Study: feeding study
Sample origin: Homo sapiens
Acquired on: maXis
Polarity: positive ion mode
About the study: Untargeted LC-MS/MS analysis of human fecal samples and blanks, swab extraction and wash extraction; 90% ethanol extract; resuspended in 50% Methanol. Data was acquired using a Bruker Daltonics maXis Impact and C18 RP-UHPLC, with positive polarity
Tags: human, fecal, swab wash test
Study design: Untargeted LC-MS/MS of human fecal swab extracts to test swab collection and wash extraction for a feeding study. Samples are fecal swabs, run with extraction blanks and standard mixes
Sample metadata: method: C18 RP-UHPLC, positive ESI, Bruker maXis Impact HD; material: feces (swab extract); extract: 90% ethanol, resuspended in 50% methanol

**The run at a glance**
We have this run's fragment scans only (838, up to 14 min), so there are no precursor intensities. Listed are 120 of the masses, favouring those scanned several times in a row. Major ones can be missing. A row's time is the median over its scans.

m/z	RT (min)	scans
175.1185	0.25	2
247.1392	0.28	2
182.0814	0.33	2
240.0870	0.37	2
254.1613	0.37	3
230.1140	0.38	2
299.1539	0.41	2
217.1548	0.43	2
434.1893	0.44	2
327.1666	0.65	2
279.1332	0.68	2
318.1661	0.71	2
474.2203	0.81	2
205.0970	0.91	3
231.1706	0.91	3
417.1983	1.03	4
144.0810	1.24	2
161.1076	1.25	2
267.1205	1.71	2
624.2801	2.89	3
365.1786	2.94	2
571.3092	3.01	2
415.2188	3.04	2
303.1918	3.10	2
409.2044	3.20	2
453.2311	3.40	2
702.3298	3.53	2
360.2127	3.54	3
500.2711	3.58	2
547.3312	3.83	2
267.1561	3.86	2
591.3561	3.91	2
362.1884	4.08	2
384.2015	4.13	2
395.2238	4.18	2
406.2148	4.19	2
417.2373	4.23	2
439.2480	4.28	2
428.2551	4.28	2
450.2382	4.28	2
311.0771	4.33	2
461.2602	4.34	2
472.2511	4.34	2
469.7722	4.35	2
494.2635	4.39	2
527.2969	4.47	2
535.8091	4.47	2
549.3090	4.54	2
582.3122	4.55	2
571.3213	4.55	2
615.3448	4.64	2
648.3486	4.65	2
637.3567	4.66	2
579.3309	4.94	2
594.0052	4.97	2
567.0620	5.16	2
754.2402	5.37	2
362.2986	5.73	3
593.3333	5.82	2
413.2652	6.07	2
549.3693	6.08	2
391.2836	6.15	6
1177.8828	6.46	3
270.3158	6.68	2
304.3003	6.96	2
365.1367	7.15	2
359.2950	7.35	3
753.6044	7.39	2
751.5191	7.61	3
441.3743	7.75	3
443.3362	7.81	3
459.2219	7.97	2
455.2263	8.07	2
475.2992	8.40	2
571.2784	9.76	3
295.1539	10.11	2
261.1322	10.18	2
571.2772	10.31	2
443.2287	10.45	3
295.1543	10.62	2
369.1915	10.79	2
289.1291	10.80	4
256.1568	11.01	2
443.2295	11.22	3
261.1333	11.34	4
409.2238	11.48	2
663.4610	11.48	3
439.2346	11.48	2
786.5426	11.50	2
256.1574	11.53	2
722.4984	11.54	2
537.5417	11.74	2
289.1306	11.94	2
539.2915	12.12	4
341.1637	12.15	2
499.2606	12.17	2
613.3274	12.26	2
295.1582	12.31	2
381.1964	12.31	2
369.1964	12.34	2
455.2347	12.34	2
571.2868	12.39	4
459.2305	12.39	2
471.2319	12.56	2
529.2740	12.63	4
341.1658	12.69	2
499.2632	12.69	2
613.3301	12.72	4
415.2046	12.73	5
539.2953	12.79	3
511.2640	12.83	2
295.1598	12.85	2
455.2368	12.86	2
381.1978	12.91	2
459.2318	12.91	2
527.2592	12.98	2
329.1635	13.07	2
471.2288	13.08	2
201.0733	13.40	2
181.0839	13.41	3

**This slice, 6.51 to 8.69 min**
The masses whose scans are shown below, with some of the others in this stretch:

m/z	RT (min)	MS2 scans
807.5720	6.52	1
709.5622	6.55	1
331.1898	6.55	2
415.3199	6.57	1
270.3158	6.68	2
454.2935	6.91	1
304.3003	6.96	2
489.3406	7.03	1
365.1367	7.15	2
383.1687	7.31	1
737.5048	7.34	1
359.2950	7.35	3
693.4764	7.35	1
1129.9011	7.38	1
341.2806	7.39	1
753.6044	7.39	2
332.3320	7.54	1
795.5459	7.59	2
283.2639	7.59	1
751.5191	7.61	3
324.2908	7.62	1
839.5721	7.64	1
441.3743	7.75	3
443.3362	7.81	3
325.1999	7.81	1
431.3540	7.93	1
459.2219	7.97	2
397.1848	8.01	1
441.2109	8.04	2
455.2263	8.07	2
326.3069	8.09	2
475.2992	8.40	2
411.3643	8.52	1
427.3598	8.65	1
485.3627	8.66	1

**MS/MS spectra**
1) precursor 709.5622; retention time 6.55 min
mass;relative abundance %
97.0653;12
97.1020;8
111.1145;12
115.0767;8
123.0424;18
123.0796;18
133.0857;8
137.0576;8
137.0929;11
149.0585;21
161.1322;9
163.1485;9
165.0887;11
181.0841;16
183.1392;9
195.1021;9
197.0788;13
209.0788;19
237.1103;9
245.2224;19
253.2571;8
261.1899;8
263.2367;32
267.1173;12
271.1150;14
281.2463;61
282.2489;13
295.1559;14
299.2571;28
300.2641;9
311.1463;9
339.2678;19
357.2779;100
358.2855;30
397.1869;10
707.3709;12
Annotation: Ion formula probably C42H77O8+. Confidence 0.56.
Annotated peaks:
  m/z 97.0653 C6H9O+
  m/z 97.1020 C7H13+
  m/z 115.0767 C6H11O2+
  m/z 123.0796 C8H11O+
  m/z 149.0585 C9H9O2+
  m/z 161.1322 C12H17+
  m/z 163.1485 C12H19+
  m/z 183.1392 C11H19O2+
  m/z 195.1021 C11H15O3+
  m/z 237.1103 C13H17O4+
  m/z 263.2367 C18H31O+
  m/z 281.2463 C18H33O2+
  m/z 295.1559 C16H23O5+
  m/z 299.2571 C18H35O3+
  m/z 311.1463 C16H23O6+
  m/z 339.2678 C24H35O+
  m/z 357.2779 C24H37O2+

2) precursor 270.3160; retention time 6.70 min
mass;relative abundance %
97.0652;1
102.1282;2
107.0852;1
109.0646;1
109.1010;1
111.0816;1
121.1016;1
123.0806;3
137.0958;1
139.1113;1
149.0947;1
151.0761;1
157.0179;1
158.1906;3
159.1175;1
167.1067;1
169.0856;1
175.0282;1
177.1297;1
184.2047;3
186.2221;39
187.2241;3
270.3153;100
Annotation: Ion formula probably C18H40N+. A better scan would help confirm this. Confidence 0.83.
Annotated peaks:
  m/z 102.1282 C6H16N+
  m/z 158.1906 C10H24N+
  m/z 184.2047 C12H26N+ (C6H14 lost)
  m/z 186.2221 C12H28N+ (C6H12 lost)
  m/z 270.3153 C18H40N+ precursor

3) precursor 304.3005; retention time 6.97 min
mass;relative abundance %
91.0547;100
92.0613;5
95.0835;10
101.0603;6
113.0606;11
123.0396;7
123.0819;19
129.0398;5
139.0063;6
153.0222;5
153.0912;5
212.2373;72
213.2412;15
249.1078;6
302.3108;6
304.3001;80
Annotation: [M]+ of C21H38N: Benzododecinium, CCCCCCCCCCCC[N+](C)(C)Cc1ccccc1, or an isomer much like it. Confidence 0.90. Class: Benzene and substituted derivatives. A better scan would help confirm this.
Annotated peaks:
  m/z 91.0547 C7H7+
  m/z 212.2373 C14H30N+ (C7H8 lost)
  m/z 304.3001 C21H38N+ precursor

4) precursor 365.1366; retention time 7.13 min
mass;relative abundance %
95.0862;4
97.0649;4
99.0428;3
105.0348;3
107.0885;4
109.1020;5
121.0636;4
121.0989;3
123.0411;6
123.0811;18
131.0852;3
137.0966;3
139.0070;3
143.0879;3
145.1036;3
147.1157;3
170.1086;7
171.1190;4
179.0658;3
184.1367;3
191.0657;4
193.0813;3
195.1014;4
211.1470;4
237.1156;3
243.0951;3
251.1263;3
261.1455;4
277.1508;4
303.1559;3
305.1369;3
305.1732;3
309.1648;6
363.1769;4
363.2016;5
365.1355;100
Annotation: Ion formula probably C20H22NaO5+. Confidence 0.54.
Structure candidates for C20H22O5 [M+Na]+, most likely first:
  COc1ccc(C2CC(=O)c3c(oc(C(=O)OC(C)C)c3C)C2)cc1, p=0.10
  CCOc1cc2c(cc1OCC)C(c1ccc(OC)cc1)OC(=O)C2, p=0.08
  none of these, p=0.82
Annotated peaks:
  m/z 95.0862 C7H11+
  m/z 97.0649 C6H9O+
  m/z 105.0348 C7H5O+
  m/z 109.1020 C8H13+
  m/z 123.0411 C5H8NaO2+
  m/z 123.0811 C8H11O+
  m/z 131.0852 C10H11+
  m/z 137.0966 C9H13O+
  m/z 195.1014 C11H15O3+
  m/z 365.1355 C20H22NaO5+ precursor

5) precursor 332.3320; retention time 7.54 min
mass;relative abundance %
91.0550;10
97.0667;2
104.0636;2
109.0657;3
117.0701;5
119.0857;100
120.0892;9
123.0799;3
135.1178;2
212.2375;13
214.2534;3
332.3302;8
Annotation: Likely dodecyl-[(4-ethylphenyl)methyl]-dimethylazanium, CCCCCCCCCCCC[N+](C)(C)Cc1ccc(CC)cc1 or a close isomer (C23H42N, [M]+). Confidence 0.70. Class: Benzene and substituted derivatives.
Annotated peaks:
  m/z 91.0550 C7H7+
  m/z 117.0701 C9H9+
  m/z 119.0857 C9H11+
  m/z 212.2375 C14H30N+
  m/z 332.3302 C23H42N+ precursor

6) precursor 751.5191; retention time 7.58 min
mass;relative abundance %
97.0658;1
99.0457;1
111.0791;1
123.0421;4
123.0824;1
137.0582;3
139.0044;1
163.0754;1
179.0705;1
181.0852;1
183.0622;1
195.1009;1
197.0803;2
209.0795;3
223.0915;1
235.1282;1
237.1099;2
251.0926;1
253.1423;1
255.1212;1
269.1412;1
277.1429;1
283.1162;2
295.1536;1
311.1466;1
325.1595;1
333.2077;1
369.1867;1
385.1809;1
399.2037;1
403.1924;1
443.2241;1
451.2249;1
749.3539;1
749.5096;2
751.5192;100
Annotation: Ion formula probably C37H76NaO13+. This ion alone may not settle the call. Confidence 0.62.
Annotated peaks:
  m/z 97.0658 C6H9O+
  m/z 163.0754 C10H11O2+
  m/z 179.0705 C10H11O3+
  m/z 181.0852 C10H13O3+
  m/z 197.0803 C10H13O4+
  m/z 251.0926 C13H15O5+
  m/z 333.2077 C20H29O4+
  m/z 399.2037 C20H31O8+
  m/z 751.5192 C37H76NaO13+ precursor

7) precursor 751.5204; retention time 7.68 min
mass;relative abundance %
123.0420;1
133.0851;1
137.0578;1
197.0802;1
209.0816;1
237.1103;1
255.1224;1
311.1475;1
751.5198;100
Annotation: Ion formula probably C37H76NaO13+. This ion alone may not settle the call. Confidence 0.67.
Annotated peaks:
  m/z 133.0851 C6H13O3+
  m/z 209.0816 C11H13O4+
  m/z 751.5198 C37H76NaO13+ precursor

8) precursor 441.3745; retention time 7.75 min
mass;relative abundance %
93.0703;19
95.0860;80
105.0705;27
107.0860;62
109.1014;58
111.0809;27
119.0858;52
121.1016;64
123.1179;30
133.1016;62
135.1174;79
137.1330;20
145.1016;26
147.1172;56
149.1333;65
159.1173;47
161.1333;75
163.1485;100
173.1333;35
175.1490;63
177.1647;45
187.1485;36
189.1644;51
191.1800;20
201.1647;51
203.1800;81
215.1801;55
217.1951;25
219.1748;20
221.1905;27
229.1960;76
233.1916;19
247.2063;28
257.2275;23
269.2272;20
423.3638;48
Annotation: Ion formula probably C30H49O2+. A better scan would help confirm this. Confidence 0.89.
Annotated peaks:
  m/z 93.0703 C7H9+
  m/z 95.0860 C7H11+
  m/z 105.0705 C8H9+
  m/z 107.0860 C8H11+
  m/z 109.1014 C8H13+
  m/z 111.0809 C7H11O+
  m/z 119.0858 C9H11+
  m/z 121.1016 C9H13+
  m/z 123.1179 C9H15+
  m/z 133.1016 C10H13+
  m/z 135.1174 C10H15+
  m/z 137.1330 C10H17+
  m/z 145.1016 C11H13+
  m/z 147.1172 C11H15+
  m/z 149.1333 C11H17+
  m/z 159.1173 C12H15+
  m/z 161.1333 C12H17+
  m/z 163.1485 C12H19+
  m/z 173.1333 C13H17+
  m/z 175.1490 C13H19+
  m/z 177.1647 C13H21+
  m/z 187.1485 C14H19+
  m/z 189.1644 C14H21+
  m/z 191.1800 C14H23+
  m/z 201.1647 C15H21+
  m/z 203.1800 C15H23+
  m/z 215.1801 C16H23+
  m/z 217.1951 C16H25+
  m/z 219.1748 C15H23O+
  m/z 221.1905 C15H25O+
  m/z 229.1960 C17H25+
  m/z 233.1916 C16H25O+
  m/z 247.2063 C17H27O+
  m/z 257.2275 C19H29+
  m/z 269.2272 C20H29+
  m/z 423.3638 C30H47O+ (H2O lost)

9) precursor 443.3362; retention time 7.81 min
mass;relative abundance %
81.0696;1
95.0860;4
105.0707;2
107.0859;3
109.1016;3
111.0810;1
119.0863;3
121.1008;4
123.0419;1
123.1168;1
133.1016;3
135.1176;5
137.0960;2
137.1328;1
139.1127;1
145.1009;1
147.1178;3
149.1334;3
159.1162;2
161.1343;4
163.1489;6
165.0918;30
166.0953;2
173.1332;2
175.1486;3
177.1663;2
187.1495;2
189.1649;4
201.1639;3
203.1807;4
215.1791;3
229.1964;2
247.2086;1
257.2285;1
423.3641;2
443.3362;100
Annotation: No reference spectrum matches. Candidate ion formulas, none certain: C25H47O6+ 0.62. The first would be C25H46O6 as [M+H]+. Assuming C25H47O6+: fragment formulas: 229.1964 C17H25+, 215.1791 C16H23+, 203.1807 C15H23+, 201.1639 C15H21+, 189.1649 C14H21+, 187.1495 C14H19+, 175.1486 C13H19+, 173.1332 C13H17+, 165.0918 C10H13O2+, 163.1489 C12H19+, 159.1162 C12H15+, 149.1334 C11H17+, 147.1178 C11H15+, 145.1009 C11H13+, 139.1127 C9H15O+, 137.1328 C10H17+, 137.0960 C9H13O+, 135.1176 C10H15+, 133.1016 C10H13+, 123.1168 C9H15+, 121.1008 C9H13+, 119.0863 C9H11+, 111.0810 C7H11O+, 109.1016 C8H13+, 107.0859 C8H11+, 105.0707 C8H9+, 95.0860 C7H11+, 81.0696 C6H9+.

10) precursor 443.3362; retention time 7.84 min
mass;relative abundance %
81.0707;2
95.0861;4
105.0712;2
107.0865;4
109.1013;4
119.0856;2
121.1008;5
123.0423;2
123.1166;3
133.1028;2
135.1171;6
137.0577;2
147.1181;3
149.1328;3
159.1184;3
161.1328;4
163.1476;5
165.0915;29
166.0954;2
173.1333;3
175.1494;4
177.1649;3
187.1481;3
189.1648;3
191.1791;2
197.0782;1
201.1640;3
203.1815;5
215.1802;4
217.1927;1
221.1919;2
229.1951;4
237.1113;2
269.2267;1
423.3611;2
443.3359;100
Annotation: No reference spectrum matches. Candidate ion formulas, none certain: C25H47O6+ 0.65. The first would be C25H46O6 as [M+H]+. Assuming C25H47O6+: fragment formulas: 237.1113 C13H17O4+, 229.1951 C17H25+, 221.1919 C15H25O+, 215.1802 C16H23+, 201.1640 C15H21+, 191.1791 C14H23+, 189.1648 C14H21+, 187.1481 C14H19+, 177.1649 C13H21+, 175.1494 C13H19+, 173.1333 C13H17+, 165.0915 C10H13O2+, 163.1476 C12H19+, 161.1328 C12H17+, 149.1328 C11H17+, 147.1181 C11H15+, 135.1171 C10H15+, 123.1166 C9H15+, 121.1008 C9H13+, 119.0856 C9H11+, 109.1013 C8H13+, 107.0865 C8H11+, 105.0712 C8H9+, 95.0861 C7H11+, 81.0707 C6H9+.

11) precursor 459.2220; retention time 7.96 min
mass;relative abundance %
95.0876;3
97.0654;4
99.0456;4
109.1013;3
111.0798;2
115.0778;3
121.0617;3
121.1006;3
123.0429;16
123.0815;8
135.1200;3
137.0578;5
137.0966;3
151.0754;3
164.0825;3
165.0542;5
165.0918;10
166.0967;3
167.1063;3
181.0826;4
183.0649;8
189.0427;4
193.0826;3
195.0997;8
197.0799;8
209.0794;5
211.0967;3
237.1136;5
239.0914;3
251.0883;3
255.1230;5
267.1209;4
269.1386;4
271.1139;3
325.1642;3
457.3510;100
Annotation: Ion formula probably C20H36NaO10+. This ion alone may not settle the call. Some main peaks are unassigned, so the spectrum may be mixed.

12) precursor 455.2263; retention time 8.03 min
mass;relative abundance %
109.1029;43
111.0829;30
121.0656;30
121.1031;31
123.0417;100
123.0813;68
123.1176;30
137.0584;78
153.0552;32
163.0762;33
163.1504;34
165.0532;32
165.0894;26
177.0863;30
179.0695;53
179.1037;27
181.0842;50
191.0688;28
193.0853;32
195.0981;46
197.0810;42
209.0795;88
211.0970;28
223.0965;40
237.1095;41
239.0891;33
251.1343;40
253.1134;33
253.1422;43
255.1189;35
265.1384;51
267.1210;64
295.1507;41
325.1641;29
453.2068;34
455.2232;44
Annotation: C21H36NaO9+; most likely C21H36O9 as [M+Na]+. No structure assigned. A better scan would help confirm this. Confidence 0.83.
Annotated peaks:
  m/z 121.0656 C8H9O+
  m/z 123.0417 C5H8NaO2+
  m/z 123.0813 C8H11O+
  m/z 123.1176 C9H15+
  m/z 153.0552 C8H9O3+
  m/z 163.0762 C10H11O2+
  m/z 165.0894 C8H14NaO2+
  m/z 179.1037 C9H16NaO2+
  m/z 181.0842 C8H14NaO3+
  m/z 195.0981 C9H16NaO3+
  m/z 197.0810 C10H13O4+
  m/z 211.0970 C11H15O4+
  m/z 223.0965 C12H15O4+
  m/z 237.1095 C11H18NaO4+
  m/z 239.0891 C10H16NaO5+
  m/z 255.1189 C11H20NaO5+
  m/z 295.1507 C14H24NaO5+
  m/z 455.2232 C21H36NaO9+ precursor

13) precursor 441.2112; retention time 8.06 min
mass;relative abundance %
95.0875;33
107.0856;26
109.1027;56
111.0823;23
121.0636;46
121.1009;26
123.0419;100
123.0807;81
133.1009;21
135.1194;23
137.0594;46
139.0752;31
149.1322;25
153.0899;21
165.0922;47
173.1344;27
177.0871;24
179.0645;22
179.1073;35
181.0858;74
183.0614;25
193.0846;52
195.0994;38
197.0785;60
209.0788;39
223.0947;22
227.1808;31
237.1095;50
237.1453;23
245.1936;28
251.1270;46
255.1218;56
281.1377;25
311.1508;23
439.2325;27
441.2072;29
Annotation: C20H34NaO9+; most likely C20H34O9 as [M+Na]+. No structure assigned. A better scan would help confirm this. Confidence 0.81.
Annotated peaks:
  m/z 107.0856 C8H11+
  m/z 121.1009 C9H13+
  m/z 123.0419 C5H8NaO2+
  m/z 123.0807 C8H11O+
  m/z 133.1009 C10H13+
  m/z 137.0594 C8H9O2+
  m/z 139.0752 C8H11O2+
  m/z 149.1322 C11H17+
  m/z 165.0922 C10H13O2+
  m/z 177.0871 C9H14NaO2+
  m/z 179.1073 C11H15O2+
  m/z 181.0858 C10H13O3+
  m/z 183.0614 C7H12NaO4+
  m/z 195.0994 C9H16NaO3+
  m/z 197.0785 C8H14NaO4+
  m/z 209.0788 C9H14NaO4+
  m/z 227.1808 C17H23+
  m/z 237.1095 C11H18NaO4+
  m/z 237.1453 C12H22NaO3+
  m/z 311.1508 C16H23O6+
  m/z 441.2072 C20H34NaO9+ precursor

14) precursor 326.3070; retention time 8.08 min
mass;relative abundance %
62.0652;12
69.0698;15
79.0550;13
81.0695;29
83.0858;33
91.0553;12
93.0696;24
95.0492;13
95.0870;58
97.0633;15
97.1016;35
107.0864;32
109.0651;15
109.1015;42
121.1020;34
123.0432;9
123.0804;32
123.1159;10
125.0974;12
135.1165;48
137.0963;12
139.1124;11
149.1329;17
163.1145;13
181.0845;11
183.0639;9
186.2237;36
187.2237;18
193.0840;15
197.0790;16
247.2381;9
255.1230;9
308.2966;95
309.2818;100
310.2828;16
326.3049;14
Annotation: Ion formula C20H40NO2+; adduct and structure open. Confidence 1.00. Class: Organonitrogen compounds.
Annotated peaks:
  m/z 69.0698 C5H9+
  m/z 79.0550 C6H7+
  m/z 81.0695 C6H9+
  m/z 83.0858 C6H11+
  m/z 91.0553 C7H7+
  m/z 93.0696 C7H9+
  m/z 95.0492 C6H7O+
  m/z 95.0870 C7H11+
  m/z 97.1016 C7H13+
  m/z 107.0864 C8H11+
  m/z 109.0651 C7H9O+
  m/z 109.1015 C8H13+
  m/z 121.1020 C9H13+
  m/z 123.0804 C8H11O+
  m/z 123.1159 C9H15+
  m/z 125.0974 C8H13O+
  m/z 135.1165 C10H15+
  m/z 137.0963 C9H13O+
  m/z 139.1124 C9H15O+
  m/z 149.1329 C11H17+
  m/z 308.2966 C20H38NO+ (H2O lost)
  m/z 326.3049 C20H40NO2+ precursor

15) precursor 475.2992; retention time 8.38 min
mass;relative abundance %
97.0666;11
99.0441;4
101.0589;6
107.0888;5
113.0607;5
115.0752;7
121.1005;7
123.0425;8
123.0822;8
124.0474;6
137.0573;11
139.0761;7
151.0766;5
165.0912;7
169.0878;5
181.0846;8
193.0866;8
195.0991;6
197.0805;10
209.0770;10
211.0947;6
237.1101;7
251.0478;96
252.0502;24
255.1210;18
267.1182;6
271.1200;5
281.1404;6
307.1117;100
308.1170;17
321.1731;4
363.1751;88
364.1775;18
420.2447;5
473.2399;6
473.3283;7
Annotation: [M+H]+ of C28H43O4P; best candidate, uncertain: bis(2,4-ditert-butylphenyl) hydrogen phosphate, CC(C)(C)c1ccc(OP(=O)(O)Oc2ccc(C(C)(C)C)cc2C(C)(C)C)c(C(C)(C)C)c1. Confidence 0.66.
Structure candidates for C28H43O4P [M+H]+, most likely first:
  bis(2,4-ditert-butylphenyl) hydrogen phosphate, CC(C)(C)c1ccc(OP(=O)(O)Oc2ccc(C(C)(C)C)cc2C(C)(C)C)c(C(C)(C)C)c1, p=0.66
  none of these, p=0.34
Annotated peaks:
  m/z 121.1005 C9H13+
  m/z 307.1117 C16H20O4P+
  m/z 363.1751 C20H28O4P+

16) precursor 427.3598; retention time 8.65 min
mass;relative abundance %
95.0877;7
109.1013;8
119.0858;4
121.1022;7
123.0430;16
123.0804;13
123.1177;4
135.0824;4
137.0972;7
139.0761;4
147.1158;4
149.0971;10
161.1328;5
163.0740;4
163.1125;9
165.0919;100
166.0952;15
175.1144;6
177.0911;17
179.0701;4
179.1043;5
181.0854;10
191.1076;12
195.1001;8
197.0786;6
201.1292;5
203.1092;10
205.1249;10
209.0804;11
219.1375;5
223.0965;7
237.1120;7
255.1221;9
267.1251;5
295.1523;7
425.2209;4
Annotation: C29H47O2+; most likely C29H46O2 as [M+H]+. No structure assigned. Confidence 0.74. Class: Prenol lipids.
Structure candidates for C29H46O2 [M+H]+, most likely first:
  CC(C)=CCCC(C)CCCC(C)=CCCC1(C)CCc2c(C)c(O)c(C)c(C)c2O1 (in silico), p=0.11
  CC(C)=CCCC(C)=CCCC(C)=CCCC(C)CCc1c(C)c(O)c(C)c(C)c1O, p=0.07
  C=CC(C(C)CCC=C(C)CCCC(C)C)C1(C)CCc2c(C)c(O)c(C)c(C)c2O1, p=0.04
  none of these, p=0.78
Annotated peaks:
  m/z 109.1013 C8H13+
  m/z 119.0858 C9H11+
  m/z 121.1022 C9H13+
  m/z 123.0430 C7H7O2+
  m/z 123.0804 C8H11O+
  m/z 123.1177 C9H15+
  m/z 137.0972 C9H13O+
  m/z 139.0761 C8H11O2+
  m/z 147.1158 C11H15+
  m/z 149.0971 C10H13O+
  m/z 161.1328 C12H17+
  m/z 163.0740 C10H11O2+
  m/z 163.1125 C11H15O+
  m/z 165.0919 C10H13O2+
  m/z 177.0911 C11H13O2+
  m/z 191.1076 C12H15O2+
  m/z 201.1292 C14H17O+
  m/z 219.1375 C14H19O2+

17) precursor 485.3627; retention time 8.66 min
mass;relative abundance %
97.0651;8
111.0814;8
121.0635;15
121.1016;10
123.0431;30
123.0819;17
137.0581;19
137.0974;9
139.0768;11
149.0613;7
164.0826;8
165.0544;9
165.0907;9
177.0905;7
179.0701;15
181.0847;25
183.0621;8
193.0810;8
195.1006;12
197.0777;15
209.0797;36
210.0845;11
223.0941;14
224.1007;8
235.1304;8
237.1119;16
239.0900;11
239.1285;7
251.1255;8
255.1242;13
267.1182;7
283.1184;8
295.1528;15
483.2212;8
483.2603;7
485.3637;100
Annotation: Ion formula probably C31H49O4+. Confidence 0.84.
Annotated peaks:
  m/z 97.0651 C6H9O+
  m/z 111.0814 C7H11O+
  m/z 121.0635 C8H9O+
  m/z 121.1016 C9H13+
  m/z 123.0431 C7H7O2+
  m/z 123.0819 C8H11O+
  m/z 137.0974 C9H13O+
  m/z 139.0768 C8H11O2+
  m/z 165.0544 C9H9O3+
  m/z 165.0907 C10H13O2+
  m/z 177.0905 C11H13O2+
  m/z 179.0701 C10H11O3+
  m/z 181.0847 C10H13O3+
  m/z 195.1006 C11H15O3+
  m/z 209.0797 C11H13O4+
  m/z 237.1119 C13H17O4+
  m/z 239.1285 C13H19O4+
  m/z 251.1255 C14H19O4+
  m/z 485.3637 C31H49O4+ precursor

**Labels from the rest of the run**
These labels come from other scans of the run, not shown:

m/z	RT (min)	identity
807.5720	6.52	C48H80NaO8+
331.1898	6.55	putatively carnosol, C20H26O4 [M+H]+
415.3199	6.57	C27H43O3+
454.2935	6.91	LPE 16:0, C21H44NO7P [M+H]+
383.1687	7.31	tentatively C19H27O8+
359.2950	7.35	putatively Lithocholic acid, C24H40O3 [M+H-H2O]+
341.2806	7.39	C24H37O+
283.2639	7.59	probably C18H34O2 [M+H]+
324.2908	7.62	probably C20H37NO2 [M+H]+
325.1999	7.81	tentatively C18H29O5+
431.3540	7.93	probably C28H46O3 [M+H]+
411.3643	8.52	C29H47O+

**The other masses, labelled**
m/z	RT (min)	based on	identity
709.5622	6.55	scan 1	tentatively C42H77O8+
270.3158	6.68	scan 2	tentatively C18H40N+
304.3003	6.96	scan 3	likely Benzododecinium or an isomer, C21H38N [M]+, usually a lab contaminant
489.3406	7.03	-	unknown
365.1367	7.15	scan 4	tentatively C20H22NaO5+
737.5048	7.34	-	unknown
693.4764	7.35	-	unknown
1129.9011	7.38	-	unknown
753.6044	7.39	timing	probably [2M+H]+ of the molecule that gives 359.2950 (putatively Lithocholic acid)
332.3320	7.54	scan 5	likely dodecyl-[(4-ethylphenyl)methyl]-dimethylazanium or an isomer, C23H42N [M]+, usually a lab contaminant
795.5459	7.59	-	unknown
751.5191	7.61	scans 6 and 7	tentatively C37H76NaO13+
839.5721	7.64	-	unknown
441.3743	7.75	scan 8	tentatively C30H49O2+
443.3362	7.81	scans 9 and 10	unknown
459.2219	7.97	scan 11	tentatively C20H36NaO10+ (the spectrum may be mixed)
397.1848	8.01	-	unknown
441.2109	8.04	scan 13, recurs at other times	probably C20H34O9 [M+Na]+ (perhaps background, or a peak's tail)
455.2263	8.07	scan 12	probably C21H36O9 [M+Na]+
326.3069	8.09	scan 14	C20H40NO2+
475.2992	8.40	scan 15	tentatively bis(2,4-ditert-butylphenyl) hydrogen phosphate, C28H43O4P [M+H]+, usually a lab contaminant
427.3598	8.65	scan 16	probably C29H46O2 [M+H]+
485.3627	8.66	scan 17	tentatively C31H49O4+

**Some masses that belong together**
- At 7.35 min, 2 masses probably come from one molecule, putatively Lithocholic acid (C24H40O3): 359.2950 [M+H-H2O]+ and 753.6044 [2M+H]+.